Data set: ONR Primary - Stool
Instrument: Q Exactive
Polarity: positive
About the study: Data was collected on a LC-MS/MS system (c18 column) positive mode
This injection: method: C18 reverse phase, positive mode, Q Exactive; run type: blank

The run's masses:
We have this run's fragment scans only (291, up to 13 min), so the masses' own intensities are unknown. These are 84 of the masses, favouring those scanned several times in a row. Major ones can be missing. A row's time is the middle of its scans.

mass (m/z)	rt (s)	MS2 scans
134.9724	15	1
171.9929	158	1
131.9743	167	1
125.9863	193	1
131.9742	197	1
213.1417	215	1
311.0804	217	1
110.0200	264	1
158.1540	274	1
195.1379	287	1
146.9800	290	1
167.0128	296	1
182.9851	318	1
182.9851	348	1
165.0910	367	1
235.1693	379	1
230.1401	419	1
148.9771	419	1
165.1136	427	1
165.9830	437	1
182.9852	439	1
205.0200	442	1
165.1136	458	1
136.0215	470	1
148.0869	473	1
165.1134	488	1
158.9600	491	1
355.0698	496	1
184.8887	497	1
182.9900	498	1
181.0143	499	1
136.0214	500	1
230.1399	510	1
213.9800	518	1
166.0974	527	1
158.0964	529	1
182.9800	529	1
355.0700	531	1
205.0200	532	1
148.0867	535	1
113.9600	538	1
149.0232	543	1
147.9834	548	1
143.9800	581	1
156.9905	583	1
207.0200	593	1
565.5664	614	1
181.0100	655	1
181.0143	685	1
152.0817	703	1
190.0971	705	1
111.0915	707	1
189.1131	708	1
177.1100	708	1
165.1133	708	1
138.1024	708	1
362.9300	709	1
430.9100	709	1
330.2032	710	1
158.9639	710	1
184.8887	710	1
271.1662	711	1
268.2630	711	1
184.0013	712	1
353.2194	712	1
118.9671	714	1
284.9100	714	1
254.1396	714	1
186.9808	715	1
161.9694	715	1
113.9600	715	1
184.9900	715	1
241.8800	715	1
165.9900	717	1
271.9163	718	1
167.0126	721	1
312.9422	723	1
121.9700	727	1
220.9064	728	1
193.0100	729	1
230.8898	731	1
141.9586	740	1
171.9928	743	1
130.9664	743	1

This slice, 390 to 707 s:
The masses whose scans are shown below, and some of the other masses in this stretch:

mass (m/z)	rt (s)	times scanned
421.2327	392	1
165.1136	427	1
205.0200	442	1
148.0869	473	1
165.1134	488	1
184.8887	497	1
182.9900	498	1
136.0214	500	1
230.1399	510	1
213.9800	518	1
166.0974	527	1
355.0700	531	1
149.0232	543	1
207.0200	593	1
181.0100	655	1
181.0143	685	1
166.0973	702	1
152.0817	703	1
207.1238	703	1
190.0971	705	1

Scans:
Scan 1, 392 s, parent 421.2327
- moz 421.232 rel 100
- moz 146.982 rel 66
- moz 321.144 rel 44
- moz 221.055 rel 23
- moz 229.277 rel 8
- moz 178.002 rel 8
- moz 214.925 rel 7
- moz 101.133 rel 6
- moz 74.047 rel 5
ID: Likely formula C18H39O7P ([M+Na]+, ion C18H39NaO7P+). Confidence 0.97. Likely class: Organic phosphoric acids and derivatives.
Peaks:
421.232: C18H39NaO7P+ (precursor)
321.144: C12H27NaO6P+
221.055: C6H15NaO5P+
146.982: C2H5NaO4P+
101.133: C7H17+
Chance of each structure for C18H39O7P [M+Na]+:
Tri(butoxyethyl)phosphate, CCCCOCCOP(=O)(OCCOCCCC)OCCOCCCC: 17%
not listed: 83%

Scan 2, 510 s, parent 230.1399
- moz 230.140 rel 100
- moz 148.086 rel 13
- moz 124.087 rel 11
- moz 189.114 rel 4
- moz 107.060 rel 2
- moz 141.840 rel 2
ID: Composition C12H16N5+; not identified further. Confidence 0.91.
Peaks:
230.140: C12H16N5+ (precursor)
189.114: C10H13N4+ loss of C2H3N
148.086: C8H10N3+ loss of C4H6N2
124.087: C6H10N3+
107.060: C6H7N2+

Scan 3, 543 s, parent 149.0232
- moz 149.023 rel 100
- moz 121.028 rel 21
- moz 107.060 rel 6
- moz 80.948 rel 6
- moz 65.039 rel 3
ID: Composition C8H5O3+; not identified further. Confidence 0.99.
Peaks:
149.023: C8H5O3+ (precursor)
121.028: C7H5O2+ loss of CO
65.039: C5H5+ loss of C3O3

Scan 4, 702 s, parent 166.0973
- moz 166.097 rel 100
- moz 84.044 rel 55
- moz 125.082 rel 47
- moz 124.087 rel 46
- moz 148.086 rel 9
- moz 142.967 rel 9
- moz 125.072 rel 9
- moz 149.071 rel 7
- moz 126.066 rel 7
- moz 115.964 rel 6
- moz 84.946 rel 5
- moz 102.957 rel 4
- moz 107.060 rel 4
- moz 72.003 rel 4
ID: Composition C8H12N3O+; not identified further. Confidence 1.00.
Peaks:
166.097: C8H12N3O+ (precursor)
149.071: C8H9N2O+ loss of NH3
148.086: C8H10N3+ loss of H2O
126.066: C5H8N3O+ loss of C3H4
124.087: C6H10N3+ loss of C2H2O
107.060: C6H7N2+ loss of C2H5NO
84.044: C4H6NO+ loss of C4H6N2

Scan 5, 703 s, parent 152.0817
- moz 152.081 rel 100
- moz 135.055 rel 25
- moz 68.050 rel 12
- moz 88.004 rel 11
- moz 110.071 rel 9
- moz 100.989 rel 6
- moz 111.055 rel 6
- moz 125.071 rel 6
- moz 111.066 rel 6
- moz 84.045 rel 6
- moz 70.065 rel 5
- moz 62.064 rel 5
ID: Likely formula C7H9N3O ([M+H]+, ion C7H10N3O+). Confidence 0.95.
Peaks:
152.081: C7H10N3O+ (precursor)
135.055: C7H7N2O+ loss of NH3
125.071: C6H9N2O+ loss of HCN
111.055: C5H7N2O+ loss of C2H3N
110.071: C5H8N3+ loss of C2H2O
84.045: C4H6NO+ loss of C3H4N2
70.065: C4H8N+ loss of C3H2N2O
68.050: C4H6N+ loss of C3H4N2O
Chance of each structure for C7H9N3O [M+H]+:
2,4-dimethylpyrimidine-5-carboxamide, Cc1ncc(C(N)=O)c(C)n1: 7%
2-methyl-7H-[1,2]oxazolo[2,3-a]pyrimidin-6-amine, CC1=CC2=NC=C(N)CN2O1: 5%
not listed: 88%

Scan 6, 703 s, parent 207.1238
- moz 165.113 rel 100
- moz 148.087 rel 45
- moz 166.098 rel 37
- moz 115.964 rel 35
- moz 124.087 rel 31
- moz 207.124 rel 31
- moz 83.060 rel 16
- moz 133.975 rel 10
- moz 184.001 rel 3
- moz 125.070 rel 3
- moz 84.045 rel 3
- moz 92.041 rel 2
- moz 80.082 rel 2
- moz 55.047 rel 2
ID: Composition C10H15N4O+; not identified further. Confidence 0.95.
Peaks:
207.124: C10H15N4O+ (precursor)
166.098: C8H12N3O+ loss of C2H3N
165.113: C8H13N4+ loss of C2H2O
148.087: C8H10N3+ loss of C2H5NO
124.087: C6H10N3+ loss of C4H5NO
83.060: C4H7N2+

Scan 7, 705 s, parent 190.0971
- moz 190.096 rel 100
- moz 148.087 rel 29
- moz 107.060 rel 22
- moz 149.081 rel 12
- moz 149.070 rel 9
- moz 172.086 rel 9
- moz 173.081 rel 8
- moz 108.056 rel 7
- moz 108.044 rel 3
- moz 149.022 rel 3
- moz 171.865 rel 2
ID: Composition C10H12N3O+; not identified further. Confidence 1.00.
Peaks:
190.096: C10H12N3O+ (precursor)
172.086: C10H10N3+ loss of H2O
148.087: C8H10N3+ loss of C2H2O
108.056: C5H6N3+ loss of C5H6O
108.044: C6H6NO+ loss of C4H6N2
107.060: C6H7N2+ loss of C4H5NO

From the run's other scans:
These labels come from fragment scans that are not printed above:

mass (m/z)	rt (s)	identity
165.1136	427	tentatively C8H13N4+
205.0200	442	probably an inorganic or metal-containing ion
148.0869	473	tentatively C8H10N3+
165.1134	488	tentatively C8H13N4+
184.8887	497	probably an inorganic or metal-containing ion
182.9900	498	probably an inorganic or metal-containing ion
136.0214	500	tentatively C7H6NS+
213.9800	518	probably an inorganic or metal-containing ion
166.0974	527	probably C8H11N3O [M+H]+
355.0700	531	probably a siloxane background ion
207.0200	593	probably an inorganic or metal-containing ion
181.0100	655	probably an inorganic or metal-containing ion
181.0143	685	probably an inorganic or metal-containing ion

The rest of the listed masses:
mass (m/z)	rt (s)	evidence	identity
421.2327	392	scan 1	probably C18H39O7P [M+Na]+
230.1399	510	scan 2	C12H16N5+
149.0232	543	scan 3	C8H5O3+
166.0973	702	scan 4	C8H12N3O+
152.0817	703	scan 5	probably C7H9N3O [M+H]+
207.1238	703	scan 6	C10H15N4O+
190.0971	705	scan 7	C10H12N3O+